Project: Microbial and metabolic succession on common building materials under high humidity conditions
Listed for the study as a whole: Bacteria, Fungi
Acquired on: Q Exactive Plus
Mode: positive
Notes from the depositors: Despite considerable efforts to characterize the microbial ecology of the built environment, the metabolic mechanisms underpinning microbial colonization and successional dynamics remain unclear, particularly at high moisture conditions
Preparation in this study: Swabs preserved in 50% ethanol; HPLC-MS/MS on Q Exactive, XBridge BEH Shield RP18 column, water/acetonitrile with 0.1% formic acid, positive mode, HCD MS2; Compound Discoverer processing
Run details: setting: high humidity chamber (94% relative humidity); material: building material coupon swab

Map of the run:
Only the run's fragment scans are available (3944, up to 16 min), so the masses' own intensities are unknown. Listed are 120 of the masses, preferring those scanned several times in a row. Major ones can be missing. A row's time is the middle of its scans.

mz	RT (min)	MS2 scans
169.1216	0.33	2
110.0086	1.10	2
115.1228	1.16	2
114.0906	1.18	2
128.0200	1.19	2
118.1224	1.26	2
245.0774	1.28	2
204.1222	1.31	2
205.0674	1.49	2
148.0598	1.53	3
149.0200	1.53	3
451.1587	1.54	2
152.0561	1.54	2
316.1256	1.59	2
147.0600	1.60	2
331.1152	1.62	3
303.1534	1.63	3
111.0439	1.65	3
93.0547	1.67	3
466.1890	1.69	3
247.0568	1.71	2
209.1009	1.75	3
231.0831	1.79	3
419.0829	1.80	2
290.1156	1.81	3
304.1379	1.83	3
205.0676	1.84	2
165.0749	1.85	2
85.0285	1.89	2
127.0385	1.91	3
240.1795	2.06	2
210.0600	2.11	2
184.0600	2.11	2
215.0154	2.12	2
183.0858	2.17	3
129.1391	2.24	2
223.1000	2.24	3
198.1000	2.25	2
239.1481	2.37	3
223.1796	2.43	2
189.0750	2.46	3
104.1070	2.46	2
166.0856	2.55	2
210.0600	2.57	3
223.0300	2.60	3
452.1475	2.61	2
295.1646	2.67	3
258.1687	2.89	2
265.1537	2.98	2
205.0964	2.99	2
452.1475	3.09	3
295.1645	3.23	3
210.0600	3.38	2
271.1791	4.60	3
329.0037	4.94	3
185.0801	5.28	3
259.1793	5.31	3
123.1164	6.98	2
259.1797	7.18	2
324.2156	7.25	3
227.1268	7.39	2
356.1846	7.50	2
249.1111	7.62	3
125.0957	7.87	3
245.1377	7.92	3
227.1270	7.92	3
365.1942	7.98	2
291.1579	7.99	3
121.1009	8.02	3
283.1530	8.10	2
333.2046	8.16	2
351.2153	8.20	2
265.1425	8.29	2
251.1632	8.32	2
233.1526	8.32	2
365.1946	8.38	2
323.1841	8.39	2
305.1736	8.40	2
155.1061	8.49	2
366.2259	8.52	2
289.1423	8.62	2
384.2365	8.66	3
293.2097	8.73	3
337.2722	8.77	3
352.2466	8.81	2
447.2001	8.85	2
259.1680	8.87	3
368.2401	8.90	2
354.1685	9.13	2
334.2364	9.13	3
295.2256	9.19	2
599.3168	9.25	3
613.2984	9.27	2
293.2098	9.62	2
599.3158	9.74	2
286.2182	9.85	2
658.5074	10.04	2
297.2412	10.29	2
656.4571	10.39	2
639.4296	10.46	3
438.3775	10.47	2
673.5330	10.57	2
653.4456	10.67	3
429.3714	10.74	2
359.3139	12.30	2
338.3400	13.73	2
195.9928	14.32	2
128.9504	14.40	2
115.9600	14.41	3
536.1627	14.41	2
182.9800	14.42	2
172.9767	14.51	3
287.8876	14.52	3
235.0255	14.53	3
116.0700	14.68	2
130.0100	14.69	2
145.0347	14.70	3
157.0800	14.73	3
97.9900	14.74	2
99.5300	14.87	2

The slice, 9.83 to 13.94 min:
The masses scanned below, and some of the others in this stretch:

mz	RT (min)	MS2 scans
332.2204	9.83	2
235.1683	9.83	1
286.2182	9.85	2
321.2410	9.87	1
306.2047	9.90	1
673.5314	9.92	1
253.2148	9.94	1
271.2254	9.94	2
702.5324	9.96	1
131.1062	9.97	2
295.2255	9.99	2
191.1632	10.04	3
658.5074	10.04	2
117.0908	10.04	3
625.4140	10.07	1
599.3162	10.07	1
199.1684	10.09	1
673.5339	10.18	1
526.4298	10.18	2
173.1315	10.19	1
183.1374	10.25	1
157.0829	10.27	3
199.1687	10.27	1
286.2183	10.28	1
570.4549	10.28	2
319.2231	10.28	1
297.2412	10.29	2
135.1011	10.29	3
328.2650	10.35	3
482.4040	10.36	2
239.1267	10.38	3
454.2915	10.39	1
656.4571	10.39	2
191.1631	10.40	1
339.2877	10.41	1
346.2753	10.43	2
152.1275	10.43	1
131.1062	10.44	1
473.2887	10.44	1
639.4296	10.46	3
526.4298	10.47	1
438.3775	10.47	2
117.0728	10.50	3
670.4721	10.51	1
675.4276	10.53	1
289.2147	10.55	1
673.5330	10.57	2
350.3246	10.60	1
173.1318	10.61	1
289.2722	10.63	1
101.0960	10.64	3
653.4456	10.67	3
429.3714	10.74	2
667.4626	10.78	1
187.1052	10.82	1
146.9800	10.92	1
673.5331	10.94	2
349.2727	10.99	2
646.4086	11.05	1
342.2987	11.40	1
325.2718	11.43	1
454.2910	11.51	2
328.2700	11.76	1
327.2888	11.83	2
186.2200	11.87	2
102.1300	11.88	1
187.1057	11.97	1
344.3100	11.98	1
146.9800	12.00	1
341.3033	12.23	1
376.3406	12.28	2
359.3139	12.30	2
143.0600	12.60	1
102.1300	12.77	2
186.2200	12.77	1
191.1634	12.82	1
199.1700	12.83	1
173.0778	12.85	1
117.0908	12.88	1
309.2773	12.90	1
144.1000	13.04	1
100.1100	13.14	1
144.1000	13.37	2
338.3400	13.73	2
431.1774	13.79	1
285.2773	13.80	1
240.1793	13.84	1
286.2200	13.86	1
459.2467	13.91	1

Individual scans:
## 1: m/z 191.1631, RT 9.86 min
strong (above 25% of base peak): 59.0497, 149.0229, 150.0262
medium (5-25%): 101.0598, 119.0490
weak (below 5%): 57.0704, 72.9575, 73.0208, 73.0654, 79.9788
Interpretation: Best ion formula, uncertain: C10H23O3+. Much of the strong signal is not assigned to this ion.

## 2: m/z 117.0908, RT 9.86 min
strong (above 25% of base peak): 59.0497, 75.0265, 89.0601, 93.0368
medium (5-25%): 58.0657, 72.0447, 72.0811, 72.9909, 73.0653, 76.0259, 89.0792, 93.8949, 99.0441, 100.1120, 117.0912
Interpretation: Best ion formula, uncertain: C6H13O2+. May be an in-source fragment. Much of the strong signal is not assigned to this ion.

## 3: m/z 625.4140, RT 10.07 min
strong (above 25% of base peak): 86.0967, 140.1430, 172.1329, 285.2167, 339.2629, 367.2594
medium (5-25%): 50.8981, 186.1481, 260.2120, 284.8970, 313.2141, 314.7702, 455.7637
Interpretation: Likely formula C32H56N4O8 ([M+H]+, ion C32H57N4O8+). Likely class: Peptidomimetics.
Annotated peaks: 367.2594: C20H35N2O4+; 339.2629: C19H35N2O3+; 285.2167: C15H29N2O3+; 260.2120: C16H26N3+; 186.1481: C10H20NO2+; 172.1329: C9H18NO2+; 140.1430: C9H18N+; 86.0967: C5H12N+
Candidates for C32H56N4O8 [M+H]+, with the chance of each: 43% Sporidesmolide-III, CC(C)CC1NC(=O)C(C(C)C)NC(=O)C(C(C)C)OC(=O)C(CC(C)C)NC(=O)C(C(C)C)NC(=O)C(C(C)C)OC1=O; 57% something else

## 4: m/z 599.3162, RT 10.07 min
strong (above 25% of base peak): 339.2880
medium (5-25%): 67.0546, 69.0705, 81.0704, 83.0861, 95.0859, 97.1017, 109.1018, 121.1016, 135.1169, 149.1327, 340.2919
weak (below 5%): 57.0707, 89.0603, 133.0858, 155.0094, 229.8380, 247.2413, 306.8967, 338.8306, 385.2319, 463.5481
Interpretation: [M+H]+ of LPI 18:1, C27H51O12P.
Annotated peaks: 339.2880: C21H39O3+; 247.2413: C18H31+; 155.0094: C3H8O5P+; 149.1327: C11H17+; 135.1169: C10H15+; 121.1016: C9H13+; 109.1018: C8H13+; 97.1017: C7H13+; 95.0859: C7H11+; 89.0603: C4H9O2+; 83.0861: C6H11+; 81.0704: C6H9+; 69.0705: C5H9+; 67.0546: C5H7+; 57.0707: C4H9+

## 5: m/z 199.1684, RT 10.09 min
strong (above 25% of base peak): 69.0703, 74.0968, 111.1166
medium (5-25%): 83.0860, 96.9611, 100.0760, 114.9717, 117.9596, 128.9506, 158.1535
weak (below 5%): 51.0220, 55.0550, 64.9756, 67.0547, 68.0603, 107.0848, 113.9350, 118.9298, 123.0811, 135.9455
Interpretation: Likely formula C12H22O2 ([M+H]+, ion C12H23O2+).
Annotated peaks: 111.1166: C8H15+ (C4H8O2 lost); 83.0860: C6H11+; 69.0703: C5H9+; 55.0550: C4H7+

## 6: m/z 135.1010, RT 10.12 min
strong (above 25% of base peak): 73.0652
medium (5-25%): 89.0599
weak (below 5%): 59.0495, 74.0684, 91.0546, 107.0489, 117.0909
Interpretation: The ion is C6H15O3+. Likely class: Organooxygen compounds.
Annotated peaks: 89.0599: C4H9O2+ (C2H6O lost); 73.0652: C4H9O+ (C2H6O2 lost)

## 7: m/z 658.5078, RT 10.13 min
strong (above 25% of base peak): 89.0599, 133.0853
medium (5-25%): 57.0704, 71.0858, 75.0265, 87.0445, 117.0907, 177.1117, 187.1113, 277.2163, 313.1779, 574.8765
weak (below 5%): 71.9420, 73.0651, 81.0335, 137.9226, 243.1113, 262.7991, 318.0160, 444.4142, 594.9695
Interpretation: Likely formula C33H68O11 ([M+NH4]+, ion C33H72NO11+). Likely class: Organooxygen compounds.
Annotated peaks: 313.1779: C20H25O3+; 277.2163: C18H29O2+; 187.1113: C13H15O+; 177.1117: C8H17O4+; 133.0853: C6H13O3+; 117.0907: C6H13O2+; 89.0599: C4H9O2+; 87.0445: C4H7O2+; 81.0335: C5H5O+; 71.0858: C5H11+; 57.0704: C4H9+
Candidates for C33H68O11 [M+NH4]+, with the chance of each: 52% C13-Alcohol-10-ethoxylate, CCCCCCCCCCCCCOCCOCCOCCOCCOCCOCCOCCOCCOCCOCCO; 5% CC(C)CCCCCCCCCCOCCOCCOCCOCCOCCOCCOCCOCCOCCOCCO; 43% something else

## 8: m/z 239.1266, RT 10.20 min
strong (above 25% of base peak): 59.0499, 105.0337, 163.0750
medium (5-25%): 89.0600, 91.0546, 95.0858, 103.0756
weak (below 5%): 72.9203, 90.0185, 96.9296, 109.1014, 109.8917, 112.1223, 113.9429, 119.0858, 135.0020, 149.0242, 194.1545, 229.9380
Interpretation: Likely formula C13H18O4 ([M+H]+, ion C13H19O4+).
Annotated peaks: 163.0750: C10H11O2+ (C3H8O2 lost); 105.0337: C7H5O+; 103.0756: C5H11O2+; 95.0858: C7H11+; 91.0546: C7H7+; 89.0600: C4H9O2+; 59.0499: C3H7O+
Candidates for C13H18O4 [M+H]+, with the chance of each: 14% 2-[2-(2-methoxyethoxy)ethoxy]-1-phenylethanone, COCCOCCOCC(=O)c1ccccc1; 9% 1-(2-hydroxypropoxy)propan-2-yl benzoate, CC(O)COCC(C)OC(=O)c1ccccc1; 77% something else

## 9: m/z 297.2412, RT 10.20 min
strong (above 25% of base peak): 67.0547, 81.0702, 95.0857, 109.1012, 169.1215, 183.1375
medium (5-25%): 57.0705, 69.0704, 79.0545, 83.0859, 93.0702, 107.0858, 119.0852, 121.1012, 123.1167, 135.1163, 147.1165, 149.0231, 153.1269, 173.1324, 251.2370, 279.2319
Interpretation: The ion is C18H33O3+.
Annotated peaks: 279.2319: C18H31O2+ (H2O lost); 251.2370: C17H31O+ (CH2O2 lost); 183.1375: C11H19O2+; 169.1215: C10H17O2+; 153.1269: C10H17O+; 147.1165: C11H15+; 135.1163: C10H15+; 123.1167: C9H15+; 121.1012: C9H13+; 119.0852: C9H11+; 109.1012: C8H13+; 107.0858: C8H11+; 95.0857: C7H11+; 93.0702: C7H9+; 83.0859: C6H11+; 81.0702: C6H9+; 79.0545: C6H7+; 69.0704: C5H9+; 67.0547: C5H7+; 57.0705: C4H9+

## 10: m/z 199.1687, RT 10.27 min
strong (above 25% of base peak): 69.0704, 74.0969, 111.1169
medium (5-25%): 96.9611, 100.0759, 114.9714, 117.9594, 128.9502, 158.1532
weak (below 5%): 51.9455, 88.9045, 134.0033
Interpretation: Likely formula C12H22O2 ([M+H]+, ion C12H23O2+).
Annotated peaks: 111.1169: C8H15+ (C4H8O2 lost); 69.0704: C5H9+

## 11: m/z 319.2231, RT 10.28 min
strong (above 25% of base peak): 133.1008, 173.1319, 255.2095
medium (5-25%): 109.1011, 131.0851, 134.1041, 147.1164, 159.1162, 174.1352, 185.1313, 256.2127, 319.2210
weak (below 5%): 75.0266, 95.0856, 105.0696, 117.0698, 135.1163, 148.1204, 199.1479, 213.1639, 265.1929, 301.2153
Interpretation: The ion is C18H32NaO3+. Another ion of the same compound would help confirm this.
Annotated peaks: 319.2210: C18H32NaO3+ precursor; 173.1319: C13H17+; 159.1162: C12H15+; 147.1164: C11H15+; 133.1008: C10H13+; 131.0851: C10H11+; 109.1011: C8H13+

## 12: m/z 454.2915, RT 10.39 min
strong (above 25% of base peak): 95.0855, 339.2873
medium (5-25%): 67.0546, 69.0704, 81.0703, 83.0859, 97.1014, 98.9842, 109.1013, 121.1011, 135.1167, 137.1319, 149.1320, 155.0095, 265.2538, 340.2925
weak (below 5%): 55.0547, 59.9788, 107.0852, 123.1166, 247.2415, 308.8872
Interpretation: The ion is C21H45NO7P+.

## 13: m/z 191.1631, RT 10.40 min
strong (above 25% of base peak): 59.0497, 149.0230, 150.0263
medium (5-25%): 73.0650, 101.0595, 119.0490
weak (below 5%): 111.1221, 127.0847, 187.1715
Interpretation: Best ion formula, uncertain: C10H23O3+. Much of the strong signal is not assigned to this ion.

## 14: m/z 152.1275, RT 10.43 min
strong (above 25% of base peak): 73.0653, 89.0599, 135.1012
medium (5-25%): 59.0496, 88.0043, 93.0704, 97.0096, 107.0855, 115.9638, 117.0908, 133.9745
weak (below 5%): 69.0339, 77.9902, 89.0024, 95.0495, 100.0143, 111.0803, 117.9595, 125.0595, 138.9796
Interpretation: [M+NH4]+ of C6H14O3; best candidate, uncertain: 2-(2-Ethoxyethoxy)ethanol, CCOCCOCCO.
Annotated peaks: 135.1012: C6H15O3+ (NH3 lost); 117.0908: C6H13O2+ (H2O + NH3 lost); 89.0599: C4H9O2+; 73.0653: C4H9O+; 59.0496: C3H7O+
Candidates for C6H14O3 [M+NH4]+, with the chance of each: 64% 2-(2-Ethoxyethoxy)ethanol, CCOCCOCCO; 36% something else

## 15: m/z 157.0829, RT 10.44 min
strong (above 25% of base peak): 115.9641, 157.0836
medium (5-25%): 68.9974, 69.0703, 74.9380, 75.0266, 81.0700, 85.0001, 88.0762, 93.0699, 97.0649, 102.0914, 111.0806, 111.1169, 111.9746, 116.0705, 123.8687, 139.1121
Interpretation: The ion is C6H14NaO3+. Another ion of the same compound would help confirm this. Much of the strong signal is not assigned to this ion.

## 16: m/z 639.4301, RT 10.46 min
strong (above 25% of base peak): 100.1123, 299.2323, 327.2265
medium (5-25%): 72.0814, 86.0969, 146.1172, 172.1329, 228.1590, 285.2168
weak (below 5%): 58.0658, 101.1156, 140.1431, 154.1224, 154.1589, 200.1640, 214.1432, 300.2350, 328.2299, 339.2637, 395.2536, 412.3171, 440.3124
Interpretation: Likely formula C33H58N4O8 ([M+H]+, ion C33H59N4O8+).
Annotated peaks: 327.2265: C17H31N2O4+; 299.2323: C16H31N2O3+; 285.2168: C15H29N2O3+; 228.1590: C12H22NO3+; 172.1329: C9H18NO2+; 146.1172: C7H16NO2+; 100.1123: C6H14N+; 86.0969: C5H12N+; 72.0814: C4H10N+

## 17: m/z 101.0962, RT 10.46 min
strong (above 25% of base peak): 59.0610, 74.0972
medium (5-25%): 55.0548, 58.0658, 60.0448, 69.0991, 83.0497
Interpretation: Best ion formula, uncertain: C6H13O+. This scan alone may not settle the call. Much of the strong signal is not assigned to this ion.

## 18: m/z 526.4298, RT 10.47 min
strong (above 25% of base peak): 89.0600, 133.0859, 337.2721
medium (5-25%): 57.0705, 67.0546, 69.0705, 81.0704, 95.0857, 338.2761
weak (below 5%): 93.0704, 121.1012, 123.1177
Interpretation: The ion is C27H60NO8+. This scan alone may not settle the call.

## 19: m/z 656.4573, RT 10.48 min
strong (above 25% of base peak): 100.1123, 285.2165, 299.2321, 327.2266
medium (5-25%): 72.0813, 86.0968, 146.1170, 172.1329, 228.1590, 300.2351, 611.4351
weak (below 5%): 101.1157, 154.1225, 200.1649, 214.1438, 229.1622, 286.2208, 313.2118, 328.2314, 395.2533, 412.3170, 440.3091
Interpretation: Elutes with scan 16, and together they fit one molecule, C33H58N4O8, as [M+H]+ there and [M+NH4]+ here. That would make the ion C33H62N5O8+.
Annotated peaks: 611.4351: C32H59N4O7+ (CH3NO lost); 395.2533: C21H35N2O5+; 327.2266: C17H31N2O4+; 299.2321: C16H31N2O3+; 285.2165: C15H29N2O3+; 228.1590: C12H22NO3+; 172.1329: C9H18NO2+; 146.1170: C7H16NO2+; 100.1123: C6H14N+; 86.0968: C5H12N+; 72.0813: C4H10N+
Candidates for C33H58N4O8 [M+NH4]+, with the chance of each: 16% CC(C)CC1NC(=O)C(C(C)C)NC(=O)CC(C)COC(=O)C(CC(C)C)N(C)C(=O)C(C(C)C)NC(=O)C(C(C)C)OC1=O; 7% Sporidesmolide-I, CC(C)CC1N=C(O)C(C(C)C)N=C(O)C(C(C)C)OC(=O)C(CC(C)C)N(C)C(=O)C(C(C)C)N=C(O)C(C(C)C)OC1=O; 77% something else

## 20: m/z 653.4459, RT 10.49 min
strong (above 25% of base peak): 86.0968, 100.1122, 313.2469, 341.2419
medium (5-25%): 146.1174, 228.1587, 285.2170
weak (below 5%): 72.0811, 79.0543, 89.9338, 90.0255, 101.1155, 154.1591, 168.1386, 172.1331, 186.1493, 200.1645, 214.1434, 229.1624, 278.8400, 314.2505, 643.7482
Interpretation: [M+H]+ of C34H60N4O8; a weak lead is Sporidesmolide II, CCC(C)C1N=C(O)C(C(C)C)OC(=O)C(CC(C)C)N(C)C(=O)C(C(C)C)N=C(O)C(C(C)C)OC(=O)C(CC(C)C)N=C1O or something close to it.
Annotated peaks: 341.2419: C18H33N2O4+; 313.2469: C17H33N2O3+; 285.2170: C15H29N2O3+; 228.1587: C12H22NO3+; 214.1434: C11H20NO3+; 200.1645: C11H22NO2+; 172.1331: C9H18NO2+; 146.1174: C7H16NO2+; 100.1122: C6H14N+; 86.0968: C5H12N+

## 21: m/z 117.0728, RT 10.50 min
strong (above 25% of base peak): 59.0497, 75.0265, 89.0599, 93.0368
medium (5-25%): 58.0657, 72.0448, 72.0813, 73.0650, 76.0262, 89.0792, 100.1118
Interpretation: Mass differences fit CO to 89.0792, C3H6 to 75.0265.

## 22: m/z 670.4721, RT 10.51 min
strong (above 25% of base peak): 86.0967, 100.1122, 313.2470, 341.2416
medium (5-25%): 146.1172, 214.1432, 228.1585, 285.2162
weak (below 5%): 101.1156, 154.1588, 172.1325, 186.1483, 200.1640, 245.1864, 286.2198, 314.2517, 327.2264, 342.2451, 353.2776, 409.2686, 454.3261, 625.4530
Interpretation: Likely formula C34H60N4O8 ([M+NH4]+, ion C34H64N5O8+). Likely class: Peptidomimetics.
Annotated peaks: 409.2686: C22H37N2O5+; 313.2470: C17H33N2O3+; 285.2162: C15H29N2O3+; 228.1585: C12H22NO3+; 214.1432: C11H20NO3+; 172.1325: C9H18NO2+; 146.1172: C7H16NO2+; 100.1122: C6H14N+; 86.0967: C5H12N+
Candidates for C34H60N4O8 [M+NH4]+, with the chance of each: 26% Sporidesmolide II, CCC(C)C1N=C(O)C(C(C)C)OC(=O)C(CC(C)C)N(C)C(=O)C(C(C)C)N=C(O)C(C(C)C)OC(=O)C(CC(C)C)N=C1O; 74% something else

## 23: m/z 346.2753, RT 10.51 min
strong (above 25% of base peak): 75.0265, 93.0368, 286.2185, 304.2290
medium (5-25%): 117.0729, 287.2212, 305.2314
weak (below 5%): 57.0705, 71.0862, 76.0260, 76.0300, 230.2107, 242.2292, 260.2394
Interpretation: Mass differences fit C3H6 to 304.2290. Ranked ion formulas (unconfirmed): C19H40NO2S+, score 0.10.

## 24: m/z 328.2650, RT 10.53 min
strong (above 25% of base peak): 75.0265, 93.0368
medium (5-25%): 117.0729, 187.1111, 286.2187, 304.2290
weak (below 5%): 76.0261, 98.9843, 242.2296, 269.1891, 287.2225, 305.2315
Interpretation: Mass differences fit C3H6 to 286.2187. Ranked ion formulas (unconfirmed): C19H38NOS+, score 0.41.

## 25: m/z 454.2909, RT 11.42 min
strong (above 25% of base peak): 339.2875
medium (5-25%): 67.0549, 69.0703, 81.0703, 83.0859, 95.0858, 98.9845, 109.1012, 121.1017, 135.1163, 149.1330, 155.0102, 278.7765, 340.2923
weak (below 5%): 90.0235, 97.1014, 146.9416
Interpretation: The ion is C21H45NO7P+.

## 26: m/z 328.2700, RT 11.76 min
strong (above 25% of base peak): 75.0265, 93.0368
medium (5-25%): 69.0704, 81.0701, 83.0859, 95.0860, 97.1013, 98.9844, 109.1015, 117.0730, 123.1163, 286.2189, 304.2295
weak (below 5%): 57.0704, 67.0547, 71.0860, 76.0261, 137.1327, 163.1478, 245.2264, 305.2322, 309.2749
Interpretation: By mass alone: 123.1163 C9H15+, 109.1015 C8H13+, 97.1013 C7H13+, 95.0860 C7H11+, 83.0859 C6H11+, 81.0701 C6H9+, 69.0704 C5H9+.

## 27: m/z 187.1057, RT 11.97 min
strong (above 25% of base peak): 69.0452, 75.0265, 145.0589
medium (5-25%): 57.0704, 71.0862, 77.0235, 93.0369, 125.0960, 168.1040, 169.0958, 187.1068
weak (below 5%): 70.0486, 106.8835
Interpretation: Mass differences fit H2O to 169.0958, C3H6 to 145.0589. By mass alone: 77.0235 C2H5O3+, 57.0704 C4H9+.

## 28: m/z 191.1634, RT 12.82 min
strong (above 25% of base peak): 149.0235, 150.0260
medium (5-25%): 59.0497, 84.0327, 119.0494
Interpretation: Best ion formula, uncertain: C10H23O3+. This spectrum alone may not be enough to confirm it. Much of the strong signal is not assigned to this ion.

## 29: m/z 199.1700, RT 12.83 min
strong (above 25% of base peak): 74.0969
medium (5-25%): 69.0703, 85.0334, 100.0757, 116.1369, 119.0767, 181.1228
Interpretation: By mass alone: 69.0703 C5H9+.

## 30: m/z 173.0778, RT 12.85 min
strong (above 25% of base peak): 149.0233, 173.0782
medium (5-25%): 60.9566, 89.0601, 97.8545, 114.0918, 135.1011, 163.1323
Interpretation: By mass alone: 89.0601 C4H9O2+. Possible markers: 89.0601 (polyethylene glycol unit).

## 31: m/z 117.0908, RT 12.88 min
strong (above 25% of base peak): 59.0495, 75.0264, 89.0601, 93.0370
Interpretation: The ion is C6H13O2+.
Annotated peaks: 89.0601: C4H9O2+ (C2H4 lost); 59.0495: C3H7O+ (C3H6O lost)

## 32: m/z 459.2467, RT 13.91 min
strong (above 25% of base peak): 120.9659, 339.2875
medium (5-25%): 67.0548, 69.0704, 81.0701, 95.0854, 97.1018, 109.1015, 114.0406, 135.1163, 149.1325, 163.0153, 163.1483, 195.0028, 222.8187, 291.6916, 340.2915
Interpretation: Likely formula C21H41O7P ([M+Na]+, ion C21H41NaO7P+). Likely class: Glycerophospholipids.
Annotated peaks: 339.2875: C19H40NaO3+; 195.0028: C3H9NaO6P+; 163.1483: C12H19+; 149.1325: C11H17+; 135.1163: C10H15+; 109.1015: C8H13+; 97.1018: C7H13+; 95.0854: C7H11+; 81.0701: C6H9+; 69.0704: C5H9+; 67.0548: C5H7+

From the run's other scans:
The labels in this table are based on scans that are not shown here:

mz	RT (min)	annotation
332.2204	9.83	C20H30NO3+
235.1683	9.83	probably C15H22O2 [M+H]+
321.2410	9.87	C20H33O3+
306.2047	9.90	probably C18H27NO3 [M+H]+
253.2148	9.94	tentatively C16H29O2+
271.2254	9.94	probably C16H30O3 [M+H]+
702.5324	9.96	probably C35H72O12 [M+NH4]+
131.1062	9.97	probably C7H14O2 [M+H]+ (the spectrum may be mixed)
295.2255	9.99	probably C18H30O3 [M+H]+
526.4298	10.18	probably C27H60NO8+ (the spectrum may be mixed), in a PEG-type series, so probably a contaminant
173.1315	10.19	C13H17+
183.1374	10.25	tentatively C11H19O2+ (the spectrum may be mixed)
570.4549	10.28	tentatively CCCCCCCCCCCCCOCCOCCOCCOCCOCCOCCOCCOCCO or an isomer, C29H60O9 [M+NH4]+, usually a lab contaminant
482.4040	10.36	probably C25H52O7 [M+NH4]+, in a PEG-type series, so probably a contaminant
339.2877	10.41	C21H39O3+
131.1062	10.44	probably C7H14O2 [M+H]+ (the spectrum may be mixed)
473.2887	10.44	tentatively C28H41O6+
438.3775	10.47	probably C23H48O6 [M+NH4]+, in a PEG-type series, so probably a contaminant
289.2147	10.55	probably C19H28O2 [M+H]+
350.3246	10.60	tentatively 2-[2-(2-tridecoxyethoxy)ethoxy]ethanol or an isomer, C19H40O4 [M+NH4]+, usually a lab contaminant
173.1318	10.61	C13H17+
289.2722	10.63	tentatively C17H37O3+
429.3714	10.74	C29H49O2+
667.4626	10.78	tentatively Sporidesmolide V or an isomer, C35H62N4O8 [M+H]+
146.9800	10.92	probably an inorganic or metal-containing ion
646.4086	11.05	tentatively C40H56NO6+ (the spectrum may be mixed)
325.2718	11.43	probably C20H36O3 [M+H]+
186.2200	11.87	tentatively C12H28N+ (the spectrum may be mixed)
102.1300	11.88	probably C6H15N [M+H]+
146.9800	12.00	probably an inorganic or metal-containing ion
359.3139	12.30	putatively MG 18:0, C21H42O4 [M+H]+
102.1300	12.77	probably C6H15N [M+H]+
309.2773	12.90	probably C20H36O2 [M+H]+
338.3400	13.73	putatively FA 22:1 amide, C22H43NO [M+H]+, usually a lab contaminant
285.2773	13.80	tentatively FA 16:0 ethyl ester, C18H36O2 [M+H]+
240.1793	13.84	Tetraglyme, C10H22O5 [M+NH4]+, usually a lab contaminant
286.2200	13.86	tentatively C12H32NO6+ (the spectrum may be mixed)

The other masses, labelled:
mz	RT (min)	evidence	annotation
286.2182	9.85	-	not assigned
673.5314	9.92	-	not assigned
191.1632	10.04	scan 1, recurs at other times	tentatively C10H23O3+ (the spectrum may be mixed) (perhaps background, or a peak's tail)
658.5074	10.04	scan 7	probably C33H68O11 [M+NH4]+
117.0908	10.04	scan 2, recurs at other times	tentatively C6H13O2+ (the spectrum may be mixed) (perhaps background, or a peak's tail)
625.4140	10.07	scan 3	probably C32H56N4O8 [M+H]+
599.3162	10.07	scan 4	LPI 18:1, C27H51O12P [M+H]+
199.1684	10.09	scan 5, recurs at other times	probably C12H22O2 [M+H]+ (perhaps background, or a peak's tail)
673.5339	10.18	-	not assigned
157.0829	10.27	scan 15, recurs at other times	probably C6H14NaO3+ (the spectrum may be mixed) (perhaps background, or a peak's tail)
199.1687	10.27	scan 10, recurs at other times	probably C12H22O2 [M+H]+ (perhaps background, or a peak's tail)
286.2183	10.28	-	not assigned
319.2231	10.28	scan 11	probably C18H32NaO3+
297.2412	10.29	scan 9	C18H33O3+
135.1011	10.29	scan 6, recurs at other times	C6H15O3+ (perhaps background, or a peak's tail)
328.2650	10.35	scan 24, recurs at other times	not assigned (perhaps background, or a peak's tail)
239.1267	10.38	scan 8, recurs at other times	probably C13H18O4 [M+H]+ (perhaps background, or a peak's tail)
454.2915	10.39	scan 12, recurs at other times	probably C21H45NO7P+ (perhaps background, or a peak's tail)
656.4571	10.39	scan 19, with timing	probably [M+NH4]+ of the molecule that gives 639.4296 (C33H58N4O8)
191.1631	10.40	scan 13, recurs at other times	tentatively C10H23O3+ (the spectrum may be mixed) (perhaps background, or a peak's tail)
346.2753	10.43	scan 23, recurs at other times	not assigned (perhaps background, or a peak's tail)
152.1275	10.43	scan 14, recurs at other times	tentatively 2-(2-Ethoxyethoxy)ethanol, C6H14O3 [M+NH4]+, usually a lab contaminant (perhaps background, or a peak's tail)
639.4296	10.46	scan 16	probably C33H58N4O8 [M+H]+
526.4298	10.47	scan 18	probably C27H60NO8+, in a PEG-type series, so probably a contaminant
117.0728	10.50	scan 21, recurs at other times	not assigned (perhaps background, or a peak's tail)
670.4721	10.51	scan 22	probably C34H60N4O8 [M+NH4]+
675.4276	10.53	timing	probably [M+Na]+ of the molecule that gives 670.4721 (C34H60N4O8)
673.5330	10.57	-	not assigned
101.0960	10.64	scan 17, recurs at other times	tentatively C6H13O+ (the spectrum may be mixed) (perhaps background, or a peak's tail)
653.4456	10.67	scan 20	tentatively Sporidesmolide II or an isomer, C34H60N4O8 [M+H]+
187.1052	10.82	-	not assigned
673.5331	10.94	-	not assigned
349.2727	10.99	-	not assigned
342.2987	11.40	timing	probably [M+NH4]+ of the molecule that gives 325.2718 (C20H36O3)
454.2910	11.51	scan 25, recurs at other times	probably C21H45NO7P+ (perhaps background, or a peak's tail)
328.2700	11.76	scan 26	not assigned
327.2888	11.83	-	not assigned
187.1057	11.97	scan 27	not assigned
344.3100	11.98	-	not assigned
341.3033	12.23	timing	probably [M+H-H2O]+ of the molecule that gives 359.3139 (putatively MG 18:0)
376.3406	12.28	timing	probably [M+NH4]+ of the molecule that gives 359.3139 (putatively MG 18:0)
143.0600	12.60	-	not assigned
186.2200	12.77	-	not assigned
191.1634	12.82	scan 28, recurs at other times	tentatively C10H23O3+ (the spectrum may be mixed) (perhaps background, or a peak's tail)
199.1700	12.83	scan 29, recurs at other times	not assigned (perhaps background, or a peak's tail)
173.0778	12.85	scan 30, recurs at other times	not assigned (perhaps background, or a peak's tail)
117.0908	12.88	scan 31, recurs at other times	C6H13O2+ (perhaps background, or a peak's tail)
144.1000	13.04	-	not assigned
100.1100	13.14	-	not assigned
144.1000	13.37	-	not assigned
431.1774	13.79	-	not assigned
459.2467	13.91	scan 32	probably C21H41O7P [M+Na]+

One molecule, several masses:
- At 10.46 min, 2 masses probably come from one molecule, C33H58N4O8: 639.4296 [M+H]+ and 656.4571 [M+NH4]+.
- At 10.51 min, 2 masses probably come from one molecule, C34H60N4O8: 670.4721 [M+NH4]+ and 675.4276 [M+Na]+.
- At 11.43 min, 2 masses probably come from one molecule, C20H36O3: 325.2718 [M+H]+ and 342.2987 [M+NH4]+.
- At 12.30 min, 3 masses probably come from one molecule, putatively MG 18:0 (C21H42O4): 359.3139 [M+H]+, 376.3406 [M+NH4]+ and 341.3033 [M+H-H2O]+.